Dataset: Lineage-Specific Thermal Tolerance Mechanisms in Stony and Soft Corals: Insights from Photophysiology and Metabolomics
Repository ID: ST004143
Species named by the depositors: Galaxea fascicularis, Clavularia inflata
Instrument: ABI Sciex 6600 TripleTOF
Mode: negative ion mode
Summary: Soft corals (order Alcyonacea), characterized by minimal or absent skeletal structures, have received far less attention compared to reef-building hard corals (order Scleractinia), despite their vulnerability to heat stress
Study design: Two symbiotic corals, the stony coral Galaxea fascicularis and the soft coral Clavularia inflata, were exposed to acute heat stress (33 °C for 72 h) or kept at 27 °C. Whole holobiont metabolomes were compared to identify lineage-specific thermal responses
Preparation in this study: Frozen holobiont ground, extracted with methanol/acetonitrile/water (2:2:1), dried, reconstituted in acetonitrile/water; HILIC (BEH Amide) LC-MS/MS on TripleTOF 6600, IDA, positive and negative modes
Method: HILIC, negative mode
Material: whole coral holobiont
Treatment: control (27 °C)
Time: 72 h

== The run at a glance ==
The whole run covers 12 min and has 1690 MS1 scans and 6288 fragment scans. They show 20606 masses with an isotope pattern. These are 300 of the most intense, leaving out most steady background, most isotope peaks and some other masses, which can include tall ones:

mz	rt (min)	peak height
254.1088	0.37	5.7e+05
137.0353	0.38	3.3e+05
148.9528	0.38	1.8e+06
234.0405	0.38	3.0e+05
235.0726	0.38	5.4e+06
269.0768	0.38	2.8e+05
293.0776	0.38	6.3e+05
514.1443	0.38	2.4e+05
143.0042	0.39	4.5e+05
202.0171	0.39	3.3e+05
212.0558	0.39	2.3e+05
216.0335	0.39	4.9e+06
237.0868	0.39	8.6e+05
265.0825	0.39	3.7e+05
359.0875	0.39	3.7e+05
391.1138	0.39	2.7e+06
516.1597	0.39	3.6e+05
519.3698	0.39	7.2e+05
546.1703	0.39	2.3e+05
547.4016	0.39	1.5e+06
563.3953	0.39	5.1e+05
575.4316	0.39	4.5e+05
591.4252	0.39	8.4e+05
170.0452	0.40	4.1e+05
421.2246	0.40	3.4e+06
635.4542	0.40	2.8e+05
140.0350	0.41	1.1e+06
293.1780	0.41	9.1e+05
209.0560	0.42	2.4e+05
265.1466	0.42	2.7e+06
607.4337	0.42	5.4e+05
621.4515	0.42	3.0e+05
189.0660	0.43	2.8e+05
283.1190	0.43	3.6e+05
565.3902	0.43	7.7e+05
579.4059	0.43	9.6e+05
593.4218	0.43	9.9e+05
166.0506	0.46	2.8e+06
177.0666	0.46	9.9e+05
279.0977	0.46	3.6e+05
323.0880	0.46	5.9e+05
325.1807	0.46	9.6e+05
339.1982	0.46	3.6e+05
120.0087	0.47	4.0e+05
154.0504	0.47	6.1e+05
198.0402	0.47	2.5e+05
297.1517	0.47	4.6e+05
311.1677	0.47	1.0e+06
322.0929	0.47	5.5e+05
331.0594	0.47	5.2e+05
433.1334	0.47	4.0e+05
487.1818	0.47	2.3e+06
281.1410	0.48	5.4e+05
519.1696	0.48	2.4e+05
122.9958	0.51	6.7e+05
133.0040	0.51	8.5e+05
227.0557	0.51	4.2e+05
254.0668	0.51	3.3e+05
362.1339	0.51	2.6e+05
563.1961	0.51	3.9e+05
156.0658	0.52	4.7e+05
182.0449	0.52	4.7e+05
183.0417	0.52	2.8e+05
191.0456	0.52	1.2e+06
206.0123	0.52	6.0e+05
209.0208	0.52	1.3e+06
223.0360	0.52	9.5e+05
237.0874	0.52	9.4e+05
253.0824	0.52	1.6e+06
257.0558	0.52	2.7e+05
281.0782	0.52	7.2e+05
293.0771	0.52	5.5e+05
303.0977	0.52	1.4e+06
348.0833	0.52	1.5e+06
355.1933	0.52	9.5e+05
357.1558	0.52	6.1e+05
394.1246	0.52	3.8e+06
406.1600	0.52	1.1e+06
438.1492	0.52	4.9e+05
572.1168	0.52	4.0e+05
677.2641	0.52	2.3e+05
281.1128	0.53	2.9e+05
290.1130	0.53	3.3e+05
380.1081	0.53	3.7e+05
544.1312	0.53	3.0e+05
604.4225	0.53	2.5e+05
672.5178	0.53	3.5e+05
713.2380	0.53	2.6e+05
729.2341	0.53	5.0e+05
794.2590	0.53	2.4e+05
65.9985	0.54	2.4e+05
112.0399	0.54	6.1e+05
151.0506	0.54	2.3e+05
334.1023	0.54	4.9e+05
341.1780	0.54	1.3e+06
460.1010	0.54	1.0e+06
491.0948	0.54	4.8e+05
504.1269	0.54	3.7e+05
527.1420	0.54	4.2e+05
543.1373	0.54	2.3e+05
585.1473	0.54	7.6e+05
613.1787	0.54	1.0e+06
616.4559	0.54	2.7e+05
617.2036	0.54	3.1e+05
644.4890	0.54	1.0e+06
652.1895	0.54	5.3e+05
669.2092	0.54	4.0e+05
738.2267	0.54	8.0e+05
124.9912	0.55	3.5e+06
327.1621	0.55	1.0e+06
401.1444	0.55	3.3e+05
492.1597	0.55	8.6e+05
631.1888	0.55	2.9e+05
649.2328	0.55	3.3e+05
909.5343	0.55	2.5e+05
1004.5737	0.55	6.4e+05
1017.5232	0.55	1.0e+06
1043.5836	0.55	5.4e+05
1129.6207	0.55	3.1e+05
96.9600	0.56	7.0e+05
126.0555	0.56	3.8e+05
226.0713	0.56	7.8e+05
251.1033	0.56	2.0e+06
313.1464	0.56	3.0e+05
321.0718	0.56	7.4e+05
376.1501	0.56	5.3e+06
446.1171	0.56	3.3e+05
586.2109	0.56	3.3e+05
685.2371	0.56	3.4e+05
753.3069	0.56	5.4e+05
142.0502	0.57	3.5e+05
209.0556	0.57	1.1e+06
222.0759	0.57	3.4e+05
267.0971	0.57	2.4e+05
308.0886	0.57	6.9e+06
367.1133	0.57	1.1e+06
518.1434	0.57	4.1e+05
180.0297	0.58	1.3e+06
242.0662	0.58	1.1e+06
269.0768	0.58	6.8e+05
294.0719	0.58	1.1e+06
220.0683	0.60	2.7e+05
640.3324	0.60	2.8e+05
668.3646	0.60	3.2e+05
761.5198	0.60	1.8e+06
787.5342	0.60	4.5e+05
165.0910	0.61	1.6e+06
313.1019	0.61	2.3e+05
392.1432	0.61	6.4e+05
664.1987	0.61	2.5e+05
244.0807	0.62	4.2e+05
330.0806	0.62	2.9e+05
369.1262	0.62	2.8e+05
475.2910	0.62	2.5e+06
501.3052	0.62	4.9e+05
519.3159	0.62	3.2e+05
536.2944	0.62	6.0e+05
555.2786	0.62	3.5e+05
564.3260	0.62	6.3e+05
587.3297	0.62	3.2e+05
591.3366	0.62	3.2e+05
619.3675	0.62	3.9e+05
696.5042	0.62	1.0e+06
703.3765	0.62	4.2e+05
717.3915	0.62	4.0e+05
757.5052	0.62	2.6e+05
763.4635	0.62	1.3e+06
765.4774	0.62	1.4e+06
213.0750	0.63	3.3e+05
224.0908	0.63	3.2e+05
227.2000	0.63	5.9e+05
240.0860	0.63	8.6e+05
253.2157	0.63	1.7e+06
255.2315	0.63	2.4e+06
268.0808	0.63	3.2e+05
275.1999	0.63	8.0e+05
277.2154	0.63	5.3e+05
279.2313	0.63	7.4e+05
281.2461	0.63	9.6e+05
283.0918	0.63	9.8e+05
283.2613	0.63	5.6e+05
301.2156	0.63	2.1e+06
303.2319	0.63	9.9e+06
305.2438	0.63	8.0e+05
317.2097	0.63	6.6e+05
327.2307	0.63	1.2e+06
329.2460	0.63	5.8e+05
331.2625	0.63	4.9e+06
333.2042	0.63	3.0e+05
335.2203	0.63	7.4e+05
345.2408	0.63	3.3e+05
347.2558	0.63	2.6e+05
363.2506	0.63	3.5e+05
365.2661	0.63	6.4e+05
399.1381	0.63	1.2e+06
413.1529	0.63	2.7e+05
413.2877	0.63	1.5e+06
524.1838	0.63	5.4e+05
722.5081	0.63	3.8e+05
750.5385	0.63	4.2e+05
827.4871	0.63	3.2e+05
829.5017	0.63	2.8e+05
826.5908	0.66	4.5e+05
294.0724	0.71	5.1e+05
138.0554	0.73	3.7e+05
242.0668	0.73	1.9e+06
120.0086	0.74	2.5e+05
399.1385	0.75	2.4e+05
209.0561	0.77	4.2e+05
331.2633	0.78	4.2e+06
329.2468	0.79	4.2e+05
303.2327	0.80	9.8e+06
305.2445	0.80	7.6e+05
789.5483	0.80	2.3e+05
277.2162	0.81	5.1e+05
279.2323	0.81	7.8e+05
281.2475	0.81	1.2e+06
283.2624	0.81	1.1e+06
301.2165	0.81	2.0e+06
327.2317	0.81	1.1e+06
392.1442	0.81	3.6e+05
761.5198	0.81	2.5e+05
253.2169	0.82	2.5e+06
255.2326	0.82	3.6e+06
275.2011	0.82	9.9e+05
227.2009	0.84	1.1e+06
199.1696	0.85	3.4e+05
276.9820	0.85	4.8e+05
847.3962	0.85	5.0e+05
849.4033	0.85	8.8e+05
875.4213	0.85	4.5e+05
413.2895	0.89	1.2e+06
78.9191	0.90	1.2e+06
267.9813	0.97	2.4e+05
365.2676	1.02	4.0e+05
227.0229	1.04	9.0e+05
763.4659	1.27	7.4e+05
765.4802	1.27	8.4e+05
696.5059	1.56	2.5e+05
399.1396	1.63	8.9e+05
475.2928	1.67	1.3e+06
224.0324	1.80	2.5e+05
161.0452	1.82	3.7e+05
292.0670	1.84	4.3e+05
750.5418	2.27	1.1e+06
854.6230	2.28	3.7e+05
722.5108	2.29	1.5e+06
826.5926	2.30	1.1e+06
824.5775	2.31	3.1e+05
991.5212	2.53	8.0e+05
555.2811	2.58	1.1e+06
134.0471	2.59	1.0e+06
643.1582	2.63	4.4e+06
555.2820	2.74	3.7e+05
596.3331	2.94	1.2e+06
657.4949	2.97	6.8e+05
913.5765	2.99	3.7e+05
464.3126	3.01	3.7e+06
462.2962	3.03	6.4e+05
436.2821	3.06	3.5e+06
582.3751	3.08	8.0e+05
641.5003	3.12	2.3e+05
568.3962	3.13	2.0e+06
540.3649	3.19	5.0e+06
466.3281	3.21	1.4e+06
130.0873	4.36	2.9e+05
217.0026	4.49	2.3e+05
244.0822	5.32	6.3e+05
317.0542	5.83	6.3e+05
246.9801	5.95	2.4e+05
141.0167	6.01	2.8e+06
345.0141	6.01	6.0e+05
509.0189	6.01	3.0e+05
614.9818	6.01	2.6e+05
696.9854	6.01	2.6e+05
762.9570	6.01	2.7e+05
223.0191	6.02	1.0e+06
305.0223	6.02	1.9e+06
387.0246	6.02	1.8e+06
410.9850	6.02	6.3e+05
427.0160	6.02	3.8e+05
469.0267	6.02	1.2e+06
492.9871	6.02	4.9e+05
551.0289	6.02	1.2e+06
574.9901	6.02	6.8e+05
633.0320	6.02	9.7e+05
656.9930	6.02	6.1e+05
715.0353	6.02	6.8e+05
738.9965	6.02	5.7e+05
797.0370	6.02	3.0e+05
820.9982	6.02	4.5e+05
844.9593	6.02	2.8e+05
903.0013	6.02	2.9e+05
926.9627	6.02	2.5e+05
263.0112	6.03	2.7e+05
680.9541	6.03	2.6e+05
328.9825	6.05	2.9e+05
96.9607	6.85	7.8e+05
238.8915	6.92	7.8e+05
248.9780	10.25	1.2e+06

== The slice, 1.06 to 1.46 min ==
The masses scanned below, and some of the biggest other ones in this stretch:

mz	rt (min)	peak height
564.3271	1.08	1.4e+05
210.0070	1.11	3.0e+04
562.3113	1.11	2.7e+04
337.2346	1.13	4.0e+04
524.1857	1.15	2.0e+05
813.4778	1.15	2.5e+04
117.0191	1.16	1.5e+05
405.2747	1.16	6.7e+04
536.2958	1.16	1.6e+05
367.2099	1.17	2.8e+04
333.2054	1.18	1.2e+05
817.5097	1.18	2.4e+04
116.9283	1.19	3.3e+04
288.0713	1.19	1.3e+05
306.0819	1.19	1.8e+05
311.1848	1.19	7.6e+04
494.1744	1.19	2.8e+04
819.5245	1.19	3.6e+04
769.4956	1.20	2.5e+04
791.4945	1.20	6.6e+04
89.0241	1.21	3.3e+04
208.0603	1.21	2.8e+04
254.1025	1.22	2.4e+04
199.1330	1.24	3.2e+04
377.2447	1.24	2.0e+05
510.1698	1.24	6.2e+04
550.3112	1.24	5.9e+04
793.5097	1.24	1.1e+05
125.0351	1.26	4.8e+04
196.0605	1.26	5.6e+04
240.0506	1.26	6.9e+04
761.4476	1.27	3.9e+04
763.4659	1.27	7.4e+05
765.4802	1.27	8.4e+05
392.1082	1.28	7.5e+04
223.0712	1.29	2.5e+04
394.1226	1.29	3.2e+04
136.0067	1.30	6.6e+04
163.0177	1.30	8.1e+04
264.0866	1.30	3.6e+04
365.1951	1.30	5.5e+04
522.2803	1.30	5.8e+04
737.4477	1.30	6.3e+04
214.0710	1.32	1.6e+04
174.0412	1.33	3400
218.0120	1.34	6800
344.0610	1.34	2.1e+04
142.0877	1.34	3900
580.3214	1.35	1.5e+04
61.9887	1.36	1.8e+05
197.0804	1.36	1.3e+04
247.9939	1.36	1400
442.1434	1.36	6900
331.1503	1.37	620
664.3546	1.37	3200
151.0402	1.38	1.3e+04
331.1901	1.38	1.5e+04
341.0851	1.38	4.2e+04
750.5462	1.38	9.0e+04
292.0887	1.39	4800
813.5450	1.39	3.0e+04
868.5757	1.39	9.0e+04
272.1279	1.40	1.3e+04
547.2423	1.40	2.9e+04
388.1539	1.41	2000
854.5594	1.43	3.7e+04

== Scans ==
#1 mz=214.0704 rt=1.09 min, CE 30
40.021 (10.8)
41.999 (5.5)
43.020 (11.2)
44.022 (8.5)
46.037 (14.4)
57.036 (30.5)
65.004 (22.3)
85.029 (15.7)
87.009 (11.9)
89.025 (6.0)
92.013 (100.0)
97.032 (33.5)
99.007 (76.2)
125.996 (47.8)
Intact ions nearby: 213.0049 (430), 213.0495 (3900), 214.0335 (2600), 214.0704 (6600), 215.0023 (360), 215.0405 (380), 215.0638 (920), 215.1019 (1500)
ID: Ion formula probably C9H12NO5-. Confidence 0.53.
Annotated peaks:
  41.999: CNO- (loss of C8H12O4)
  43.020: C2H3O- (loss of C7H9NO4)
  57.036: C3H5O- (loss of C6H7NO4)
  65.004: C4HO- (loss of C5H11NO4)
  85.029: C4H5O2- (loss of C5H7NO3)
  87.009: C3H3O3- (loss of C6H9NO2)
  89.025: C3H5O3- (loss of C6H7NO2)
  99.007: C4H3O3- (loss of C5H9NO2)

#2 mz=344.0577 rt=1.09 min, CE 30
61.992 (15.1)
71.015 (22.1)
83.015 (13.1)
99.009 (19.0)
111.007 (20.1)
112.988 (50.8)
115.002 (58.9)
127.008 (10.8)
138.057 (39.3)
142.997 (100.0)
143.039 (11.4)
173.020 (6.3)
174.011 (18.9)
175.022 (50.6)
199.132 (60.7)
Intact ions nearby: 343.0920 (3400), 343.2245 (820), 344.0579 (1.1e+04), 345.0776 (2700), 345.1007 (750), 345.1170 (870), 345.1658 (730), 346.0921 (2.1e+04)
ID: Low-mass fragments fit 142.997 C5H3O5-, 115.002 C4H3O4-, 83.015 C4H3O2-, 71.015 C3H3O2-. No confident formula. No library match.

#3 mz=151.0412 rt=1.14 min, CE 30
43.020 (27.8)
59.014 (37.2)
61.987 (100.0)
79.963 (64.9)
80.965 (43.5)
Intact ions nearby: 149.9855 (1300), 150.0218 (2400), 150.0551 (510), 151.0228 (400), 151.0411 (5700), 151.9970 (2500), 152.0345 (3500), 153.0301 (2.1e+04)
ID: Ion formula probably C8H7O3-. Another ion of the same compound would help confirm this. Some main peaks are unassigned, so the spectrum may be mixed.

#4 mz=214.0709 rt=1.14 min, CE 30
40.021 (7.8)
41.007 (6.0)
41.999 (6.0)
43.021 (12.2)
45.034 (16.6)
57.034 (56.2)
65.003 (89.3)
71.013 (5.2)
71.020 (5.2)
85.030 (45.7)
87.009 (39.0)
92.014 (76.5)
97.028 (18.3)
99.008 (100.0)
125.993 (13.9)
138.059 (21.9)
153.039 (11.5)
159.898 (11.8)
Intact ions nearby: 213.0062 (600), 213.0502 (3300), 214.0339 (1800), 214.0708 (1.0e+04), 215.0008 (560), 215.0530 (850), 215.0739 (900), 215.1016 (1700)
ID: Ion formula probably C9H12NO5-. Confidence 0.53.
Annotated peaks:
  40.021: C2H2N- (loss of C7H10O5)
  41.999: CNO- (loss of C8H12O4)
  45.034: C2H5O- (loss of C7H7NO4)
  57.034: C3H5O- (loss of C6H7NO4)
  65.003: C4HO- (loss of C5H11NO4)
  71.013: C3H3O2- (loss of C6H9NO3)
  85.030: C4H5O2- (loss of C5H7NO3)
  87.009: C3H3O3- (loss of C6H9NO2)
  97.028: C5H5O2- (loss of C4H7NO3)
  99.008: C4H3O3- (loss of C5H9NO2)

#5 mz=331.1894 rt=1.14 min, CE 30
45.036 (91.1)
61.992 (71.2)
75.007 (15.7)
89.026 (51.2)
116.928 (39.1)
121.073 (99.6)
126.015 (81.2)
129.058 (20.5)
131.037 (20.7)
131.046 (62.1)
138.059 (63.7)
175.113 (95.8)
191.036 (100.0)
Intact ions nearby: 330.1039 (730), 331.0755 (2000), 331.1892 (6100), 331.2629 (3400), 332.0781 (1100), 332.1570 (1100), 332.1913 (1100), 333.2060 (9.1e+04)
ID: Ion formula probably C20H27O4-. This scan alone may not settle the call.

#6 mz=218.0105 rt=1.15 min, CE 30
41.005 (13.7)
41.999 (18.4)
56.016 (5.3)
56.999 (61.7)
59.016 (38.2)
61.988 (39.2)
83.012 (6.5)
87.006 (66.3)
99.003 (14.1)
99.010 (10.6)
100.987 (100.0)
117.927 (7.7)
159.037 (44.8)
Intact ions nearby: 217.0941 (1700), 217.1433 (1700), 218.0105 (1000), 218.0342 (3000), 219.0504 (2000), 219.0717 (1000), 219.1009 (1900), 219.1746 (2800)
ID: Low-mass fragments fit 99.010 C4H3O3-, 59.016 C2H3O2-, 41.005 C2HO-. No confident formula. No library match. The spectrum may be mixed.

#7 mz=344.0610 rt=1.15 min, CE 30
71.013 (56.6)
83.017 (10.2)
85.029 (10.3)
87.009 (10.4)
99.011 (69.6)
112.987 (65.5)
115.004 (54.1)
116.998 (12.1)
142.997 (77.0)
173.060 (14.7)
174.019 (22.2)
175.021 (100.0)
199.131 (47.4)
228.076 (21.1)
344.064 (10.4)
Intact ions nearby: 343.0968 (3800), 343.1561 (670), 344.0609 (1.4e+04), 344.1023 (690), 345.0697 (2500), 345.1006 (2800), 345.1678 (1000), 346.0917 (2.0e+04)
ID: Low-mass fragments fit 142.997 C5H3O5-, 87.009 C3H3O3-, 71.013 C3H3O2-. No confident formula. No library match.

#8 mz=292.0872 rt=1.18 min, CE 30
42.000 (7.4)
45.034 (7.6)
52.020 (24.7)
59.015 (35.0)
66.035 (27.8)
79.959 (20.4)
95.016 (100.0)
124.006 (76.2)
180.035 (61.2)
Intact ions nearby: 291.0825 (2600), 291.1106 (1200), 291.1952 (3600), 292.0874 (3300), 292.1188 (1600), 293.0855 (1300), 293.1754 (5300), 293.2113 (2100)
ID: Low-mass fragments fit 59.015 C2H3O2-, 52.020 C3H2N-, 45.034 C2H5O-. Tentative formulas, best first: C11H18NO6S-, score 0.33. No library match.

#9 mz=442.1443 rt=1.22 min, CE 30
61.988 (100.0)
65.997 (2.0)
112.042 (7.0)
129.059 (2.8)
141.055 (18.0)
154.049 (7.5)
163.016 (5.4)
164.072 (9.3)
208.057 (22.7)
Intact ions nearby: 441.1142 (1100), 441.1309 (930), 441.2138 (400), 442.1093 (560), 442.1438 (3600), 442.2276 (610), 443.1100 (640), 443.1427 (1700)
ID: Low-mass fragments fit 112.042 C5H6NO2-. Tentative formulas, best first: C22H24N3O5S-, score 0.21; C18H24N3O10-, score 0.16. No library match.

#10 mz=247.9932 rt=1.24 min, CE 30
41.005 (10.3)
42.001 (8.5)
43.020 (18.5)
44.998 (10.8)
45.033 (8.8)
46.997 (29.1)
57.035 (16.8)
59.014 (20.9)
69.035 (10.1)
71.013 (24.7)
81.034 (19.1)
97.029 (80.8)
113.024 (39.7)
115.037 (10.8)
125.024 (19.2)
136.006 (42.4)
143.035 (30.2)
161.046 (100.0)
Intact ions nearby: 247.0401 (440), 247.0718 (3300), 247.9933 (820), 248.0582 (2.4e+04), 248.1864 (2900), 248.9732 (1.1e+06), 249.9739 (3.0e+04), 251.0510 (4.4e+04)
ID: Low-mass fragments fit 71.013 C3H3O2-, 45.033 C2H5O-, 43.020 C2H3O-. No confident formula. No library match. The spectrum may be mixed.

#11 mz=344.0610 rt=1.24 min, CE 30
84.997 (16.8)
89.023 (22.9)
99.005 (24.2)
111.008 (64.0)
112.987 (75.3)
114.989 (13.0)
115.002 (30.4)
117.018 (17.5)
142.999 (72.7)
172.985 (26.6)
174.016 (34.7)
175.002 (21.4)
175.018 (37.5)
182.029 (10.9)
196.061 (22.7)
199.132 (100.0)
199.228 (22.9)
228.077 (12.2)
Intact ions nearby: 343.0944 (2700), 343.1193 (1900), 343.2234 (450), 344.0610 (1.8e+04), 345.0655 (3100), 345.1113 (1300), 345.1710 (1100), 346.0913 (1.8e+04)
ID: Low-mass fragments fit 115.002 C4H3O4-, 89.023 C3H5O3-. No confident formula. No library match.

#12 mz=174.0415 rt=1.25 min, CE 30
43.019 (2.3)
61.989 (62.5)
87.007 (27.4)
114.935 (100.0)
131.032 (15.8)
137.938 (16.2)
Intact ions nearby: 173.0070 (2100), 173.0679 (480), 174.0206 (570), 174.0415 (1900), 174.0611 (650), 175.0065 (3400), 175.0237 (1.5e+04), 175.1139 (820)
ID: Ion formula probably C6H8NO5-. Some main peaks are unassigned, so the spectrum may be mixed.

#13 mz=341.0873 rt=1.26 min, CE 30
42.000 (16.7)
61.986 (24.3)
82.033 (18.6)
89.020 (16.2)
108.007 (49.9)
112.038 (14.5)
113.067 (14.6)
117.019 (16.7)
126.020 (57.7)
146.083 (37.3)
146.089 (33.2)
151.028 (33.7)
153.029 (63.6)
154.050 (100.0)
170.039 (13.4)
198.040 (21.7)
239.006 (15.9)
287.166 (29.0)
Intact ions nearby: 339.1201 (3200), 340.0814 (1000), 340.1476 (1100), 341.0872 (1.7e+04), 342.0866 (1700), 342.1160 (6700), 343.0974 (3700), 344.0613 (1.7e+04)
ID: Ion formula probably C11H21N2O6S2-. This scan alone may not settle the call. Confidence 0.88.
Annotated peaks:
  42.000: CNO-
  117.019: C4H5O4-
  126.020: C5H4NO3-
  146.083: C6H12NO3- (loss of C5H9NO3S2)
  153.029: C6H5N2O3-
  154.050: C7H8NO3-
  239.006: C7H11O5S2- (loss of C4H10N2O)

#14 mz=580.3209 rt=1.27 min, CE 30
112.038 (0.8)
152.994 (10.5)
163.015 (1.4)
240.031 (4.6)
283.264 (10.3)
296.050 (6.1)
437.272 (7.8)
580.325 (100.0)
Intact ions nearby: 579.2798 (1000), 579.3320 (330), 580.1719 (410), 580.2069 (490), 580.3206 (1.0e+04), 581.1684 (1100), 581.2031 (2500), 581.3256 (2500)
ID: Tentative formulas, best first: C29H46N3O9-, score 0.11. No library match.

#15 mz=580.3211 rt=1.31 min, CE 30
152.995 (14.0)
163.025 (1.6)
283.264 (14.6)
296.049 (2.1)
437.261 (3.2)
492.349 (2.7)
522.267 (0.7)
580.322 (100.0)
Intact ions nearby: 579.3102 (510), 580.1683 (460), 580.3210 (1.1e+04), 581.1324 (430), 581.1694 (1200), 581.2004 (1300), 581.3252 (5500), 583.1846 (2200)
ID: Ion formula probably C27H51NO10P-. Confidence 0.54.
Ranked candidates for C27H52NO10P [M-H]-:
  CCCCCCCCCCCCCCCCCC(=O)OCC(O)COP(=O)(O)OCC(NC(=O)CC)C(=O)O 0.07
  CCCCCCCCCCCCCCCCCC(=O)OCC(O)COP(=O)(O)OCCNC(=O)CCC(=O)O (in silico) 0.03
  other 0.90
Annotated peaks:
  152.995: C3H6O5P-
  163.025: C5H7O6-
  283.264: C18H35O2-
  580.322: C27H51NO10P- precursor

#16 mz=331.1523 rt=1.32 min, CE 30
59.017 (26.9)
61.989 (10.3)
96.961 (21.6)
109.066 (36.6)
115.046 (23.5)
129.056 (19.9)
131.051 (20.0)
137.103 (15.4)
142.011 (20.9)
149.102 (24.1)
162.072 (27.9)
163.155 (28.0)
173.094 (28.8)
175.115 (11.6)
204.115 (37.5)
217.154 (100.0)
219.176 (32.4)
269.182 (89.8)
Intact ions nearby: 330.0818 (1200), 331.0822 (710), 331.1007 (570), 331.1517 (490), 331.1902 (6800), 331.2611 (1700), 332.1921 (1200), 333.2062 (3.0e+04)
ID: Low-mass fragments fit 163.155 C6H19N4O-. No confident formula. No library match. The spectrum may be mixed.

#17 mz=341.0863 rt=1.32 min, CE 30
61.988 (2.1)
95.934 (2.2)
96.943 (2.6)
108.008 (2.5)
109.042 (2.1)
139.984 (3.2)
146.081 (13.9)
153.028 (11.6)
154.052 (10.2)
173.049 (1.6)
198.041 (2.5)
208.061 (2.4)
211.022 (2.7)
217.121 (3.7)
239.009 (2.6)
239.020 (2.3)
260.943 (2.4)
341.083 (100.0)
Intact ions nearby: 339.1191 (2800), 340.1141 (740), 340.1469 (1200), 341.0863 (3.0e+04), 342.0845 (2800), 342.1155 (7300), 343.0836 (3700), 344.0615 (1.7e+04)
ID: Ion formula C11H21N2O6S2-; adduct and structure open. Confidence 0.96. Likely class: Carboxylic acids and derivatives. This scan alone may not settle the call.
Annotated peaks:
  96.943: HO2S2-
  109.042: C5H5N2O-
  139.984: C2H6NO2S2-
  146.081: C6H12NO3- (loss of C5H9NO3S2)
  154.052: C7H8NO3-
  208.061: C10H10NO4-
  211.022: C5H11N2O3S2- (loss of C6H10O3)
  217.121: C9H17N2O4- (loss of C2H4O2S2)
  341.083: C11H21N2O6S2- precursor

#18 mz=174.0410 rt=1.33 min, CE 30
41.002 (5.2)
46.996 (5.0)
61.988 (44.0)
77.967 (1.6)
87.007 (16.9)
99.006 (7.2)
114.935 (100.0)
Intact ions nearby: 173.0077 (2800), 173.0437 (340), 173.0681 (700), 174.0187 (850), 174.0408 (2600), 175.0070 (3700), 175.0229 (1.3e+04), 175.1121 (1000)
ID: Low-mass fragments fit 87.007 C3H3O3-, 41.002 C2HO-. No confident formula. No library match.

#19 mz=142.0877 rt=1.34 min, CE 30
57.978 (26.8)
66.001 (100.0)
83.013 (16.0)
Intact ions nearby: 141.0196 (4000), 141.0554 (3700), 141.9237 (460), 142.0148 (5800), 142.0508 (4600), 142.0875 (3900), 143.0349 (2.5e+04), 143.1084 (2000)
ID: Ion formula probably C7H12NO2-. Some main peaks are unassigned, so the spectrum may be mixed. The spectrum may be mixed.

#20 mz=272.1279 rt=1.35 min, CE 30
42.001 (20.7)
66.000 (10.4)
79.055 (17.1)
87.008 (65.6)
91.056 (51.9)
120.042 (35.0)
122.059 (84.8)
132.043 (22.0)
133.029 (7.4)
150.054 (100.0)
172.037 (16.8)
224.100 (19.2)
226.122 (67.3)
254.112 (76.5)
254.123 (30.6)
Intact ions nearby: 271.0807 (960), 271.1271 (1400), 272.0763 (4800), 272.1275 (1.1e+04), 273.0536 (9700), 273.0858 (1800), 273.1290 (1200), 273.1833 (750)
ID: Ion formula probably C16H18NO3-. This scan alone may not settle the call. Confidence 0.83.
Annotated peaks:
  66.000: C3NO-
  79.055: C6H7- (loss of C10H11NO3)
  87.008: C3H3O3- (loss of C13H15N)
  91.056: C7H7- (loss of C9H11NO3)
  122.059: C7H8NO- (loss of C9H10O2)
  132.043: C8H6NO- (loss of C8H12O2)
  133.029: C8H5O2- (loss of C8H13NO)
  150.054: C8H8NO2- (loss of C8H10O)
  226.122: C15H16NO- (loss of CH2O2)

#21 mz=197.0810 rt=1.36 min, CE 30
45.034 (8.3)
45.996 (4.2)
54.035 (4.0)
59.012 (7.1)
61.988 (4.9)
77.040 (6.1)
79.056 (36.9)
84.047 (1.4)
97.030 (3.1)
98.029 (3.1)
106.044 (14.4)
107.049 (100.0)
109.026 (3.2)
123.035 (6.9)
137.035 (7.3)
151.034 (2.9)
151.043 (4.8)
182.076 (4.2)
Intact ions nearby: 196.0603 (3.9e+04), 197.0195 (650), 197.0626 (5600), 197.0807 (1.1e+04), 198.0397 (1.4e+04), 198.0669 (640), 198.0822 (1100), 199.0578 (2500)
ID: C10H13O4-; most likely C10H14O4 as [M-H]-. No structure assigned. Confidence 0.88. Likely class: Carboxylic acids and derivatives.
Annotated peaks:
  45.034: C2H5O- (loss of C8H8O3)
  59.012: C2H3O2- (loss of C8H10O2)
  77.040: C6H5- (loss of C4H8O4)
  79.056: C6H7- (loss of C4H6O4)
  107.049: C7H7O- (loss of C3H6O3)

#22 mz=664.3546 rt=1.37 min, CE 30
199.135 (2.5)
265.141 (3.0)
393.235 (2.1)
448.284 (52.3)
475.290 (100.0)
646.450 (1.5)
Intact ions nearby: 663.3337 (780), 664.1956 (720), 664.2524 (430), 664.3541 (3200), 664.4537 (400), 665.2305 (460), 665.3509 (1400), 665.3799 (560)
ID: Tentative formulas, best first: C31H54NO14-, score 0.29. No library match.

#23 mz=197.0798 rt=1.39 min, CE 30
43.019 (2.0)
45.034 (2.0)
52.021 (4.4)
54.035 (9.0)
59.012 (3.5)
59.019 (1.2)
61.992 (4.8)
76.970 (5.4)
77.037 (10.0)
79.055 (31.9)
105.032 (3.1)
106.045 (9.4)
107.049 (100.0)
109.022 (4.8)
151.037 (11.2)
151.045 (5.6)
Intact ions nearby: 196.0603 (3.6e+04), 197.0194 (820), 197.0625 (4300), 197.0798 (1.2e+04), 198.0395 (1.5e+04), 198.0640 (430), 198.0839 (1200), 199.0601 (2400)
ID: Losses from the precursor: C2H6O to 151.037. Tentative formulas, best first: C10H13O4-, score 0.60. Top candidate: [M-H]- of C10H14O4. Under C10H13O4-: fragments: 107.049 C7H7O-, 79.055 C6H7-. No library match.

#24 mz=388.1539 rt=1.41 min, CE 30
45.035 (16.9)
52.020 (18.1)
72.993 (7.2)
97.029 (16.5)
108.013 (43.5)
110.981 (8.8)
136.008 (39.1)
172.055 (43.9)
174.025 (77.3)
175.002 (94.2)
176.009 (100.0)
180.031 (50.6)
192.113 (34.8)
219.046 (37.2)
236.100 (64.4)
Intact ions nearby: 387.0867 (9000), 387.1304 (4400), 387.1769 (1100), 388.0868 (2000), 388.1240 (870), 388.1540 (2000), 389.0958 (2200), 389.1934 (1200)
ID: Low-mass fragments fit 72.993 C2HO3-, 52.020 C3H2N-, 45.035 C2H5O-. Tentative formulas, best first: C16H26N3O6S-, score 0.17. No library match. The spectrum may be mixed.

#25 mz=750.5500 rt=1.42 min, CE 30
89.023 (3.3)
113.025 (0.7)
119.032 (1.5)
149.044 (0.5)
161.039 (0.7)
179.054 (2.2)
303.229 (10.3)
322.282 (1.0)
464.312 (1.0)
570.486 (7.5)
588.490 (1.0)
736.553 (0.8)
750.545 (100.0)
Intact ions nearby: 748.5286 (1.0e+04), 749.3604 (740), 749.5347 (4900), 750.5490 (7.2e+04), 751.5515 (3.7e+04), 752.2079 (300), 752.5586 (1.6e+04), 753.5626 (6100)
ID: Ion formula probably C43H76NO9-. Another ion of the same compound would help confirm this. Confidence 0.63.
Annotated peaks:
  89.023: C3H5O3-
  113.025: C5H5O3-
  149.044: C5H9O5-
  179.054: C6H11O6-
  570.486: C37H64NO3- (loss of C6H12O6)
  750.545: C43H76NO9- precursor

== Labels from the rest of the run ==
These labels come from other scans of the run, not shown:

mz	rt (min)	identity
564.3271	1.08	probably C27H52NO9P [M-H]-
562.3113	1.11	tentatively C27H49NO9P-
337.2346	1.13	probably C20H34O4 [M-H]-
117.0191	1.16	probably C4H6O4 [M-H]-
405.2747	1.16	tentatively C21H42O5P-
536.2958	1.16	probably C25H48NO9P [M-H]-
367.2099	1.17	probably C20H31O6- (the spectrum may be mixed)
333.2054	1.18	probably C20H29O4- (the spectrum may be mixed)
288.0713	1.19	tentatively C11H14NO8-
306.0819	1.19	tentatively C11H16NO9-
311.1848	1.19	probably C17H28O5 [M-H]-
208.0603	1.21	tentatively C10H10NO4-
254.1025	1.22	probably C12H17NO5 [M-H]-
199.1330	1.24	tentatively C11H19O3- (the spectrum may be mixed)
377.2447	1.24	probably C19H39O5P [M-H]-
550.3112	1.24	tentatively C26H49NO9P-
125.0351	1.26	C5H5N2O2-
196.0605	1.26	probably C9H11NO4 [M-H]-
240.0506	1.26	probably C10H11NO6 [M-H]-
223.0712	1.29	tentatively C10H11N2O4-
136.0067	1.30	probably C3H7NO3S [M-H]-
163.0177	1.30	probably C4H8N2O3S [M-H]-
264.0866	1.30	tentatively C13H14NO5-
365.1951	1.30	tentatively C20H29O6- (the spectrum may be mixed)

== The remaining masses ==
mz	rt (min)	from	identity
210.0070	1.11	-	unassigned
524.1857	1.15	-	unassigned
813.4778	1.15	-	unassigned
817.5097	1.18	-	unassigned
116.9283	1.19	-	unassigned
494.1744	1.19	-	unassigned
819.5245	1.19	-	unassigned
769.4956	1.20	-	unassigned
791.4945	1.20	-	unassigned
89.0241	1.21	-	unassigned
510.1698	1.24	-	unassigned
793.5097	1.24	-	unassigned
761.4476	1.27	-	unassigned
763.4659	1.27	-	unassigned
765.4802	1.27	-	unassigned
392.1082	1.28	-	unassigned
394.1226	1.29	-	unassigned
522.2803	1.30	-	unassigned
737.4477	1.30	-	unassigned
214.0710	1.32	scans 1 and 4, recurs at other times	tentatively C9H12NO5- (perhaps background, or a peak's tail)
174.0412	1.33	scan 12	tentatively C6H8NO5- (the spectrum may be mixed)
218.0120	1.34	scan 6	unassigned
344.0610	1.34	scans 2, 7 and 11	unassigned
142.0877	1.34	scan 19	tentatively C7H12NO2- (the spectrum may be mixed)
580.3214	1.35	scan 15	tentatively C27H51NO10P-
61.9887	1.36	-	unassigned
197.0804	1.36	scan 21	probably C10H14O4 [M-H]-
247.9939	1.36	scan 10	unassigned
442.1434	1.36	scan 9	unassigned
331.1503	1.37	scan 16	unassigned
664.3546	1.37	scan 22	unassigned
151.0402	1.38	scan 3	tentatively C8H7O3- (the spectrum may be mixed)
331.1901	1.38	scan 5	tentatively C20H27O4-
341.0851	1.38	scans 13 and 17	tentatively C11H21N2O6S2-
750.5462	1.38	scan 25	tentatively C43H76NO9-
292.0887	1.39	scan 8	unassigned
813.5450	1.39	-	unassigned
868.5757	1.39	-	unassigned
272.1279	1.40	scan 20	tentatively C16H18NO3-
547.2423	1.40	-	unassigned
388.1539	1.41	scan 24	unassigned
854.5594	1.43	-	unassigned